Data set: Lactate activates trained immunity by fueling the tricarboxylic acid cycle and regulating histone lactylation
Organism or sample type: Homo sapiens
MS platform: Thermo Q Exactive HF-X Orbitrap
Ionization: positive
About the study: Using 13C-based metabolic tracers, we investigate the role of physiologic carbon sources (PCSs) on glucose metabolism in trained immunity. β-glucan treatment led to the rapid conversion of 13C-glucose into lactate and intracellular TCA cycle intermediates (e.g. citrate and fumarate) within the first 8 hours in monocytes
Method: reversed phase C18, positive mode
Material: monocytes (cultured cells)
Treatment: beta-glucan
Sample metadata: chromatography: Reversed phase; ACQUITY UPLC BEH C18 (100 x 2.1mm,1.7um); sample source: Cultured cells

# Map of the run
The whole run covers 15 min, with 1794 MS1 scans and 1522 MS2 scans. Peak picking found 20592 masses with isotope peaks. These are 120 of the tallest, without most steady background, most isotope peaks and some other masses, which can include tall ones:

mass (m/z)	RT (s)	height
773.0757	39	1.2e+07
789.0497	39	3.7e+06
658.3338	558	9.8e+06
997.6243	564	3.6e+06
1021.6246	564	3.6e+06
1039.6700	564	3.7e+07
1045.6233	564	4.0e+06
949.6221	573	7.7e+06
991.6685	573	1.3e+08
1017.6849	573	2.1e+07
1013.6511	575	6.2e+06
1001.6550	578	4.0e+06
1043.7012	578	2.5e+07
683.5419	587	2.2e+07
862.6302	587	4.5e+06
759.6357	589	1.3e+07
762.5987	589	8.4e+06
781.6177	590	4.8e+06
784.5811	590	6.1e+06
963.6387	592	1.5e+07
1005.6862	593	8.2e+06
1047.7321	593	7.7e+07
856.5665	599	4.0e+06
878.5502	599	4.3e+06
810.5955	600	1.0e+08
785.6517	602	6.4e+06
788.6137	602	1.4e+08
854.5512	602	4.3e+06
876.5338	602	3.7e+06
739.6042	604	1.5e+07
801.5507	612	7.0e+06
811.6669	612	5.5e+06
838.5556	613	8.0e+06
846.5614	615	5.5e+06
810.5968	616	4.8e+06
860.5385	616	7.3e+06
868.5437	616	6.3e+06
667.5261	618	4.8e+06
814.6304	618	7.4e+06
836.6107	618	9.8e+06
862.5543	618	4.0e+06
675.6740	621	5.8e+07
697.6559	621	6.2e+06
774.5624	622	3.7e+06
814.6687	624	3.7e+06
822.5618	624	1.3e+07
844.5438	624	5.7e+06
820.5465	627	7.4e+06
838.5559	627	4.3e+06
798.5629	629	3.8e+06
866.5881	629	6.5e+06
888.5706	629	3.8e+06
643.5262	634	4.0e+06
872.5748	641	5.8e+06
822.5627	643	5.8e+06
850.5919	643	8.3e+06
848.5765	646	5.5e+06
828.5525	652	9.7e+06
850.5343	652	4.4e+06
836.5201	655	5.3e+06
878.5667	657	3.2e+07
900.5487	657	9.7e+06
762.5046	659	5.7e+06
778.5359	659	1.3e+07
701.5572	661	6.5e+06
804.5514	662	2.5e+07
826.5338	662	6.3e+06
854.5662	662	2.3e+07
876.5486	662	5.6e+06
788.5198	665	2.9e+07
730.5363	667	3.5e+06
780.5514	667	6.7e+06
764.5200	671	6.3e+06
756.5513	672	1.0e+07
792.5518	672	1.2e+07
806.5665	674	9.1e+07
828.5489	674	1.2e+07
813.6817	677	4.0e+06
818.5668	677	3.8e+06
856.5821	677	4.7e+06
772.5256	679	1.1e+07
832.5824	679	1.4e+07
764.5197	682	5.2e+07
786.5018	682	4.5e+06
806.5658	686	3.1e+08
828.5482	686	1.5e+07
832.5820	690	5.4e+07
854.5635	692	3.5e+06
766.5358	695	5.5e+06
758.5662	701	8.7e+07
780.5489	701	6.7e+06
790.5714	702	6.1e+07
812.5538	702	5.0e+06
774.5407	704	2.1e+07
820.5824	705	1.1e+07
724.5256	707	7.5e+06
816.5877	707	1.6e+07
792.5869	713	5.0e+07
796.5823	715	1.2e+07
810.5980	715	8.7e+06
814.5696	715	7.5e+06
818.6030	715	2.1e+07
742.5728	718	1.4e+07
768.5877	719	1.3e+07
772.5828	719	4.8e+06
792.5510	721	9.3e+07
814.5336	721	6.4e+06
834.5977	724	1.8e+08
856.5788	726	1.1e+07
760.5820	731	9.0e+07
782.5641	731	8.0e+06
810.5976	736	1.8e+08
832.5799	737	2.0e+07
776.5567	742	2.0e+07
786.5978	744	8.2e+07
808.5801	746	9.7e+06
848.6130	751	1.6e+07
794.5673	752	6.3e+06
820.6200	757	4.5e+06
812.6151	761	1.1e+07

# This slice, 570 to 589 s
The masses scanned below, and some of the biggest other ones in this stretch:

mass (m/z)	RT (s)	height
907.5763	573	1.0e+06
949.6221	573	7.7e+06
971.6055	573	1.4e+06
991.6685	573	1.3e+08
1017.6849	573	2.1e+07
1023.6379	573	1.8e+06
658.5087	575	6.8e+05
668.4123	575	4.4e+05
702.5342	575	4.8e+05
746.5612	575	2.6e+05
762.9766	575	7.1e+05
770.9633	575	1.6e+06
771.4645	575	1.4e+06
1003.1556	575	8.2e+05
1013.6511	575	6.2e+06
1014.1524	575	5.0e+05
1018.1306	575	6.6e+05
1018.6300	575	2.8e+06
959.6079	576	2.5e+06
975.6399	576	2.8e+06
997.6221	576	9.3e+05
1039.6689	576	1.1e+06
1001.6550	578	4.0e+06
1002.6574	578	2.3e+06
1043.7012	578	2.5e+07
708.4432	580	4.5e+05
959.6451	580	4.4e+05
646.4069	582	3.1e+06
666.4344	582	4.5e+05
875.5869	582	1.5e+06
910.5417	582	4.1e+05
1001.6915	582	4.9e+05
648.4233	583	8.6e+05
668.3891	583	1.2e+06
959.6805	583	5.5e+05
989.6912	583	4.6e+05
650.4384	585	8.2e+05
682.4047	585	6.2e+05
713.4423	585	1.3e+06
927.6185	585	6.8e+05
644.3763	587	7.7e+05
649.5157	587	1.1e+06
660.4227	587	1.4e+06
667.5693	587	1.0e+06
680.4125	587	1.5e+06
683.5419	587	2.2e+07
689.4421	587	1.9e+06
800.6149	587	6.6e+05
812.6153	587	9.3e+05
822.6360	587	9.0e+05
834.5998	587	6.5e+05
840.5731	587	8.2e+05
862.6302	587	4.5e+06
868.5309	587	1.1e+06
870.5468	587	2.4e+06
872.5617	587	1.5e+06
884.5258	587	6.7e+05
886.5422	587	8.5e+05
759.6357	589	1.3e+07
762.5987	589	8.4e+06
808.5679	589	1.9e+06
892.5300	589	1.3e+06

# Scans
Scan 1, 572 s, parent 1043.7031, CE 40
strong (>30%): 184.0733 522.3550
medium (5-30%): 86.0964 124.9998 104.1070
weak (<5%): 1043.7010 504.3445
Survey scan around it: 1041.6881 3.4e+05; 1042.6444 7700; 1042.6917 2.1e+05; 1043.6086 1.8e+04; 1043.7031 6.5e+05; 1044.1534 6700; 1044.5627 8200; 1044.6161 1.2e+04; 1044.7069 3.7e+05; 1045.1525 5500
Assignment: The ion is C52H105N2O14P2+. Class: Glycerophospholipids.
Assigned peaks:
1043.7010 precursor
104.1070 C5H14NO+
86.0964 C5H12N+

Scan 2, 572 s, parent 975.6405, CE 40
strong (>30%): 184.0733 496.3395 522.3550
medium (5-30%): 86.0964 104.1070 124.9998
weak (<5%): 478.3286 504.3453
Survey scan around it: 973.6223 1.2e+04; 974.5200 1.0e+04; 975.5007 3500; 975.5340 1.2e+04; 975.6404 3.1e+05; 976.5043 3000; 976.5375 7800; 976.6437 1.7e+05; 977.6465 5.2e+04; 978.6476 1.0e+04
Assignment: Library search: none. No confident formula. By mass alone: 104.1070 C5H14NO+, 86.0964 C5H12N+.

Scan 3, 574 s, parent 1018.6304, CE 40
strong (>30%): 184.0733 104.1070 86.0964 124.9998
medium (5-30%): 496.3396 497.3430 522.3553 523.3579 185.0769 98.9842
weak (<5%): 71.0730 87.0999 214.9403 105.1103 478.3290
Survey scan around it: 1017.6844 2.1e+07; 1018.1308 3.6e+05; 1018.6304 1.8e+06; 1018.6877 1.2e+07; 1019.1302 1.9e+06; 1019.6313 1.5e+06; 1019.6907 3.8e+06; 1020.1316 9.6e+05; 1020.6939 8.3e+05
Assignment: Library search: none. No confident formula. By mass alone: 104.1070 C5H14NO+, 86.0964 C5H12N+. The spectrum may be mixed.

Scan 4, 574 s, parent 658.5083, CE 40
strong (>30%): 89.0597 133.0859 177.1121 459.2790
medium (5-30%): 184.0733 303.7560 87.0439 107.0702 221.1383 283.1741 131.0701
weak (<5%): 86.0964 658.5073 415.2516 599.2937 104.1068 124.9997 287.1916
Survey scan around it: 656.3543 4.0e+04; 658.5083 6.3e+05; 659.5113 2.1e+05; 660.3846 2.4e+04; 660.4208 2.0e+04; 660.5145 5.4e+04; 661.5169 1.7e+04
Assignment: Ion C33H72NO11+, likely [M+NH4]+ of C33H68O11; structure open.
Assigned peaks:
658.5073 precursor
459.2790 C20H43O11+
283.1741 C12H27O7+
221.1383 C10H21O5+
177.1121 C8H17O4+
133.0859 C6H13O3+
131.0701 C6H11O3+
107.0702 C4H11O3+
89.0597 C4H9O2+
87.0439 C4H7O2+
Structure candidates for C33H68O11 [M+NH4]+, most likely first:
0.23 C13-Alcohol-10-ethoxylate, CCCCCCCCCCCCCOCCOCCOCCOCCOCCOCCOCCOCCOCCOCCO
0.20 CCCCCCCCCCCC(C)OCCOCCOCCOCCOCCOCCOCCOCCOCCOCCO
0.05 CC(C)CCCCCCCCCCOCCOCCOCCOCCOCCOCCOCCOCCOCCOCCO
0.52 something else

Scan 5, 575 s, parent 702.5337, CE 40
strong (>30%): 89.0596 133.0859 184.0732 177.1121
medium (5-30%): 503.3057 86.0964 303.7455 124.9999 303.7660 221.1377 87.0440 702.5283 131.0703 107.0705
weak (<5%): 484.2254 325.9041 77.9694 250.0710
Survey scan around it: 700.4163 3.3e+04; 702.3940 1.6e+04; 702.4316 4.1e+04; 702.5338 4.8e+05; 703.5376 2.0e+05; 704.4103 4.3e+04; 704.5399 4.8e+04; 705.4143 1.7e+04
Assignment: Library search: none. No confident formula. By mass alone: 131.0703 C6H11O3+, 107.0705 C4H11O3+, 89.0596 C4H9O2+, 87.0440 C4H7O2+, 86.0964 C5H12N+.

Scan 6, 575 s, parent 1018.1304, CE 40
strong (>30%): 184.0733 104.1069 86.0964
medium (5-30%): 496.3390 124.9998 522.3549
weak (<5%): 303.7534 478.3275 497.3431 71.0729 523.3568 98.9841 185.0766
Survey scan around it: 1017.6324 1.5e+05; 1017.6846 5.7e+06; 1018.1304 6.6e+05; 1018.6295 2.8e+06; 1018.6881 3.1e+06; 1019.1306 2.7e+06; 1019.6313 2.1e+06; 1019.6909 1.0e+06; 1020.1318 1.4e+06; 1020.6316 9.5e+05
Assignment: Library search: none. No confident formula. By mass alone: 104.1069 C5H14NO+, 86.0964 C5H12N+. The spectrum may be mixed.

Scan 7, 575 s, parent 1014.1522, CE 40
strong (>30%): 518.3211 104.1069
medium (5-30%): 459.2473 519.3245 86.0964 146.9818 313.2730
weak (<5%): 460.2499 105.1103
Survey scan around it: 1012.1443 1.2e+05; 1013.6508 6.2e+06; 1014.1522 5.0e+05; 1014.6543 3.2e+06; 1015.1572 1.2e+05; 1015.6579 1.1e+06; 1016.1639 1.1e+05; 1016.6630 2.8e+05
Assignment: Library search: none. No confident formula. By mass alone: 104.1069 C5H14NO+, 86.0964 C5H12N+. The spectrum may be mixed.

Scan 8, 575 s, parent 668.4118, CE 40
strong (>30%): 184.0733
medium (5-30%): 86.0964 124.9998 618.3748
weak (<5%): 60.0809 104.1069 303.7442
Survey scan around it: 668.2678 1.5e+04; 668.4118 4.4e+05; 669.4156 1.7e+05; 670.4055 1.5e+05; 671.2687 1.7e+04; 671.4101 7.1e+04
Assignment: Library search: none. Formula candidates: C32H63NO11P+ 0.62. Top candidate: [M+H]+ of C32H62NO11P. If C32H63NO11P+: fragments: 618.3748 C31H57NO9P+, 86.0964 C5H12N+.

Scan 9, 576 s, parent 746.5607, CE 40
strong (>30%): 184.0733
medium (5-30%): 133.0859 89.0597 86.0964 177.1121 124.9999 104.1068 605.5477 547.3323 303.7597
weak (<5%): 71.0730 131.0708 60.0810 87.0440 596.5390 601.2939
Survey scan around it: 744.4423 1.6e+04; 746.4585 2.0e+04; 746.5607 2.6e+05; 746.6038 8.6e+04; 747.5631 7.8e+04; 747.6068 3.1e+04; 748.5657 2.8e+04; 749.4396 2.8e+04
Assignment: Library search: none. No confident formula. By mass alone: 133.0859 C6H13O3+, 104.1068 C5H14NO+, 89.0597 C4H9O2+, 86.0964 C5H12N+.

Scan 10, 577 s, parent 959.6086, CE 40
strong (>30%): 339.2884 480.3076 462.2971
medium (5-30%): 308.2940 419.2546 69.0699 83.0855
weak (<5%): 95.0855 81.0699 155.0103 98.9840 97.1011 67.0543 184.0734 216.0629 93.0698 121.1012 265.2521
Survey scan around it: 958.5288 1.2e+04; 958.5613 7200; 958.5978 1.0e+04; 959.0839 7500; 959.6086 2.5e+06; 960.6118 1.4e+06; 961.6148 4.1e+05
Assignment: Best ion formula, uncertain: C46H93N2O14P2+. Class: Glycerophospholipids.
Assigned peaks:
480.3076 C23H47NO7P+
462.2971 C23H45NO6P+
339.2884 C21H39O3+
308.2940 C20H38NO+
95.0855 C7H11+
83.0855 C6H11+
81.0699 C6H9+
69.0699 C5H9+

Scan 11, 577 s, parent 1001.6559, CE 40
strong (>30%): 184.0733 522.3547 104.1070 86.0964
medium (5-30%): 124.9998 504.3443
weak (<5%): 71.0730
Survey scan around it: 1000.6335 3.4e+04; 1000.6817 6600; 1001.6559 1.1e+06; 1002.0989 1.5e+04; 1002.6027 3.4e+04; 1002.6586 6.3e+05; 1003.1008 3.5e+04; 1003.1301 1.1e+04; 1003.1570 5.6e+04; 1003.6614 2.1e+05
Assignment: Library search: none. No confident formula. By mass alone: 104.1070 C5H14NO+, 86.0964 C5H12N+.

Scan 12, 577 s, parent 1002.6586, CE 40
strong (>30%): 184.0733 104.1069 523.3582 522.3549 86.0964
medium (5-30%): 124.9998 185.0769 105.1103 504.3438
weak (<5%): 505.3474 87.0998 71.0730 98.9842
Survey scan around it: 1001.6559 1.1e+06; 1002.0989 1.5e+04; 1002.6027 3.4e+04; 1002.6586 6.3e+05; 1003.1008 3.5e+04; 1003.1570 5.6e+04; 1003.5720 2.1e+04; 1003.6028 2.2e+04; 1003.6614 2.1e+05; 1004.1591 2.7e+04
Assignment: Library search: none. No confident formula. By mass alone: 104.1069 C5H14NO+, 86.0964 C5H12N+.

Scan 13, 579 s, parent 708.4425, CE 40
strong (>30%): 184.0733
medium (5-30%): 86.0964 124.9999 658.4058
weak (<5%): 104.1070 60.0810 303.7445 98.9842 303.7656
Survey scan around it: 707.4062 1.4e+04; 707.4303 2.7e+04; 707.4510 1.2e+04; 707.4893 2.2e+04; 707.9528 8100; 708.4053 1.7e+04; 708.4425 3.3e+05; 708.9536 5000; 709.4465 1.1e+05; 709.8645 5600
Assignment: Best ion formula, uncertain: C35H67NO11P+.
Assigned peaks:
658.4058 C34H61NO9P+
104.1070 C5H14NO+
86.0964 C5H12N+

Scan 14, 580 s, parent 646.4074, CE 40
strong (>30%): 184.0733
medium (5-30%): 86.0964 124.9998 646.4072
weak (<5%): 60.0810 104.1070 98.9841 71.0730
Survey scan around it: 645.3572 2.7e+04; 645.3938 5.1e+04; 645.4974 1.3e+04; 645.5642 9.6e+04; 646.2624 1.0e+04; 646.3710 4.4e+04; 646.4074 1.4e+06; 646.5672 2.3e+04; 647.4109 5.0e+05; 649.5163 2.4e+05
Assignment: Best ion formula, uncertain: C33H61NO9P+.
Assigned peaks:
646.4072 precursor
86.0964 C5H12N+

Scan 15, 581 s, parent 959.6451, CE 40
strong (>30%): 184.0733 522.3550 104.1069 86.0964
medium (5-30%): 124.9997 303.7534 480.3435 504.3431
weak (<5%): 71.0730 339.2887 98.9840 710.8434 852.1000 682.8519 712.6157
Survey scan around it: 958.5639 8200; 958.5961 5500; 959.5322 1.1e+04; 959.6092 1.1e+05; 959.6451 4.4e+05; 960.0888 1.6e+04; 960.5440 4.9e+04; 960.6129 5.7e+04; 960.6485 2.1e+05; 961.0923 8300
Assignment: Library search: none. No confident formula. By mass alone: 104.1069 C5H14NO+, 86.0964 C5H12N+.

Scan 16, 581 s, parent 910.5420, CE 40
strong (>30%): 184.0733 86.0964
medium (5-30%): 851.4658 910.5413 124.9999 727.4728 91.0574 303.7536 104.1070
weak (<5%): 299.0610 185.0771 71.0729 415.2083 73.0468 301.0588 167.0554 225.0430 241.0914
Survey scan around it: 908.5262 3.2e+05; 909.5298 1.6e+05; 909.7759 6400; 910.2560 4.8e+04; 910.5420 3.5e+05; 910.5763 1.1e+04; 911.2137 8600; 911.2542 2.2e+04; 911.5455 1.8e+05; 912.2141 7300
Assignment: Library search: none. No confident formula. By mass alone: 104.1070 C5H14NO+, 86.0964 C5H12N+.

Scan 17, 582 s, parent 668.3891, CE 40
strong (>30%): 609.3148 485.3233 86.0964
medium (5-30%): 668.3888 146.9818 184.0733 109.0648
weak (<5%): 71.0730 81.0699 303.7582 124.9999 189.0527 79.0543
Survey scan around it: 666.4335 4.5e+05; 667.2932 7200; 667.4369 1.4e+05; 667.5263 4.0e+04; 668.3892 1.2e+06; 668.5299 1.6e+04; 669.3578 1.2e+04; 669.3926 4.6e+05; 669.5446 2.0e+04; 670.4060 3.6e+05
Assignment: Best ion formula, uncertain: C33H60NNaO9P+.
Assigned peaks:
668.3888 precursor
609.3148 C30H51NaO9P+ loss of C3H9N
146.9818 C2H5NaO4P+
109.0648 C7H9O+
86.0964 C5H12N+

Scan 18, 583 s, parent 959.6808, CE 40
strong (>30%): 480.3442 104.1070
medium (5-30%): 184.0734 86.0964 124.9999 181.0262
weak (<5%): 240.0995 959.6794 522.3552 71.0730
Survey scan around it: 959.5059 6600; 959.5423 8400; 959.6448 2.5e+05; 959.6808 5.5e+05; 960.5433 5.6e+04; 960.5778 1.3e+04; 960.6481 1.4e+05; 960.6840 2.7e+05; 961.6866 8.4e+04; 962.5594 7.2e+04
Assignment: Best ion formula, uncertain: C48H101N2O12P2+.
Assigned peaks:
959.6794 precursor
480.3442 C24H51NO6P+
240.0995 C8H19NO5P+
181.0262 C5H10O5P+
104.1070 C5H14NO+
86.0964 C5H12N+

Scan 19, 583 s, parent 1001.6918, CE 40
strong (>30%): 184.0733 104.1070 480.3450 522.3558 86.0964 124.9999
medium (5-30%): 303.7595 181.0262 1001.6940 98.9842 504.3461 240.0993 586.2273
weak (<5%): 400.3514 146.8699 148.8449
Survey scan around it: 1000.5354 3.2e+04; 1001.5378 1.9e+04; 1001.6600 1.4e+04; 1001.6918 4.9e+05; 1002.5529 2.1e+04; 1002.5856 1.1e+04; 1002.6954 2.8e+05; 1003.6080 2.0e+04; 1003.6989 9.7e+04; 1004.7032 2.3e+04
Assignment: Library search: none. No confident formula. By mass alone: 104.1070 C5H14NO+, 86.0964 C5H12N+.

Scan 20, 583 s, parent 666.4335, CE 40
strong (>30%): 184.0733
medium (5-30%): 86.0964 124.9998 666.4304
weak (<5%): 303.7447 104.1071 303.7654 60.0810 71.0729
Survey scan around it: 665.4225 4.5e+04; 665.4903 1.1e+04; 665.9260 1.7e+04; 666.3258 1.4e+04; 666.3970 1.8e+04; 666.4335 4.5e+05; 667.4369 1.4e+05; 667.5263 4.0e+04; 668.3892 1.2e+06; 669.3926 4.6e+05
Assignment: A weak lead: PC 25:1;O2, C33H64NO10P, [M+H]+.
Assigned peaks:
666.4304 precursor
86.0964 C5H12N+

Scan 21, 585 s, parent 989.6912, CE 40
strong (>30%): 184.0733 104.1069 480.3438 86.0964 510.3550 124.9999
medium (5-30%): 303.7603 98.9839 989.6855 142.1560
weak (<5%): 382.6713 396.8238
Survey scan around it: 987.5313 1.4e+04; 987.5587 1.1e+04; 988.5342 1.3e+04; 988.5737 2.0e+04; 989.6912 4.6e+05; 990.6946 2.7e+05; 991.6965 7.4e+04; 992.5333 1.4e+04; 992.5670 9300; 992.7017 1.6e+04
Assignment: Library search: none. No confident formula. By mass alone: 104.1069 C5H14NO+, 86.0964 C5H12N+.

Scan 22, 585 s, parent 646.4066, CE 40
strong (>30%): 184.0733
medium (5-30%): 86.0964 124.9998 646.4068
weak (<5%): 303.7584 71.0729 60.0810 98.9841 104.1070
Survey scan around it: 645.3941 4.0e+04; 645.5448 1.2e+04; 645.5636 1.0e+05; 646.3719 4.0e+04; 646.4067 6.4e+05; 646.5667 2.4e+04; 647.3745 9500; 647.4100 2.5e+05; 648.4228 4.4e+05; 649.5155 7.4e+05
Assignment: Best ion formula, uncertain: C33H61NO9P+.
Assigned peaks:
646.4068 precursor
86.0964 C5H12N+

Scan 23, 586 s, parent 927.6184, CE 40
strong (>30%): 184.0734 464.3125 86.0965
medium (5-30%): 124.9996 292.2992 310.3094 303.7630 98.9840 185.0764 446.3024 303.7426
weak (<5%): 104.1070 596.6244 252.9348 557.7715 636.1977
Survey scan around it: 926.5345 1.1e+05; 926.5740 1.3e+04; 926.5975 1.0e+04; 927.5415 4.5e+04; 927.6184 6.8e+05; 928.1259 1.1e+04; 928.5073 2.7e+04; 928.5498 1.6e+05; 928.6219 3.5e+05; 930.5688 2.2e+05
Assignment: Likely the lipid LPE O-18:2 (C23H46NO6P, [2M+H]+). Another ion of the same compound would help confirm this.
Assigned peaks:
464.3125 C23H47NO6P+
446.3024 C23H45NO5P+
310.3094 C20H40NO+
292.2992 C20H38N+
104.1070 C5H14NO+
98.9840 H4O4P+
86.0965 C5H12N+

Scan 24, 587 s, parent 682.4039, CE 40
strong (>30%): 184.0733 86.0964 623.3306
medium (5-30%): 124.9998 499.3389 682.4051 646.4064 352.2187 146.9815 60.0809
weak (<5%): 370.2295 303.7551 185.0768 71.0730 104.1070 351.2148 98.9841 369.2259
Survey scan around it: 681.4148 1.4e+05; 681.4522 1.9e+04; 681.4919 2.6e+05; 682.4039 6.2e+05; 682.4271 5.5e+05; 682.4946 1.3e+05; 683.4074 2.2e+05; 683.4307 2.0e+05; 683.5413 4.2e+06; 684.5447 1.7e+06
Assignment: The ion is C34H62NNaO9P+.
Assigned peaks:
682.4051 precursor
623.3306 C31H53NaO9P+ loss of C3H9N
146.9815 C2H5NaO4P+
86.0964 C5H12N+
60.0809 C3H10N+

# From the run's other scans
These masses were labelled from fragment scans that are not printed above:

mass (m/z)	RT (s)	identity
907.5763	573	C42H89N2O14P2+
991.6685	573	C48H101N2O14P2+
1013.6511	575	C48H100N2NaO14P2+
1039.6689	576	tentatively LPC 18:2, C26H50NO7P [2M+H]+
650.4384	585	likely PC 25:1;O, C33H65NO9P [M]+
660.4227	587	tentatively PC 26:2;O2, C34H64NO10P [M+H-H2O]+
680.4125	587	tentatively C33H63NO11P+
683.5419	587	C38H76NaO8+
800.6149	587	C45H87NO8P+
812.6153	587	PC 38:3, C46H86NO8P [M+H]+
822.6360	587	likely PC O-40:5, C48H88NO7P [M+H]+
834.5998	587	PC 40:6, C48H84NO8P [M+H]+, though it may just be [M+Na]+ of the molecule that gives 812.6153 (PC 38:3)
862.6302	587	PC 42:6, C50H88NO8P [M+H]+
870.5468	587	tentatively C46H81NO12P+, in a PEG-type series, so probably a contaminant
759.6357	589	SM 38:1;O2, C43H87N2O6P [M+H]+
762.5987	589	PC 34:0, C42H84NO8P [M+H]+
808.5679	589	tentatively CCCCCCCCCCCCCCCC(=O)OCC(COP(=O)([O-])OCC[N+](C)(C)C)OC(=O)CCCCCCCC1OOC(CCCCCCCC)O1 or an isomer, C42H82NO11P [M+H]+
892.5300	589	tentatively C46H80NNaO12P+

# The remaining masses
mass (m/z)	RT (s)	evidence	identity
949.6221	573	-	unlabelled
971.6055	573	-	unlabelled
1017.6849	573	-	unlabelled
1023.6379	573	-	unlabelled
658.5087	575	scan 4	probably C33H68O11 [M+NH4]+
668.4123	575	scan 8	unlabelled
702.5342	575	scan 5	unlabelled
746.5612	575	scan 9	unlabelled
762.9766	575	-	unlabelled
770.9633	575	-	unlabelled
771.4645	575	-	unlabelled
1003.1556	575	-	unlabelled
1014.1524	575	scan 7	unlabelled
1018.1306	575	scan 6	unlabelled
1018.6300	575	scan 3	unlabelled
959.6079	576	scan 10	tentatively C46H93N2O14P2+
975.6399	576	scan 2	unlabelled
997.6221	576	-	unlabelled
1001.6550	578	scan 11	unlabelled
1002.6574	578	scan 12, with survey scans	probably an isotope peak of 1001.6550
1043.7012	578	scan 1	C52H105N2O14P2+
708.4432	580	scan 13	tentatively C35H67NO11P+
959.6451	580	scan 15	unlabelled
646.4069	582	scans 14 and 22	tentatively C33H61NO9P+
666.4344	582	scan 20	tentatively PC 25:1;O2, C33H64NO10P [M+H]+
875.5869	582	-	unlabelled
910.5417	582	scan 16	unlabelled
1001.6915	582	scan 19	unlabelled
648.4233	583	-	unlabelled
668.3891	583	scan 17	tentatively C33H60NNaO9P+
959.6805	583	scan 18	tentatively C48H101N2O12P2+
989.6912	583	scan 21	unlabelled
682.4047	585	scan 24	C34H62NNaO9P+
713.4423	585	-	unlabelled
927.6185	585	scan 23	likely LPE O-18:2, C23H46NO6P [2M+H]+
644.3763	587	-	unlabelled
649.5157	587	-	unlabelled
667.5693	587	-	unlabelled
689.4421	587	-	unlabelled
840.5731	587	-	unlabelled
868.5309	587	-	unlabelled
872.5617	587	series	probably an ethoxylated polymer, one of a series with steps of C2H4O
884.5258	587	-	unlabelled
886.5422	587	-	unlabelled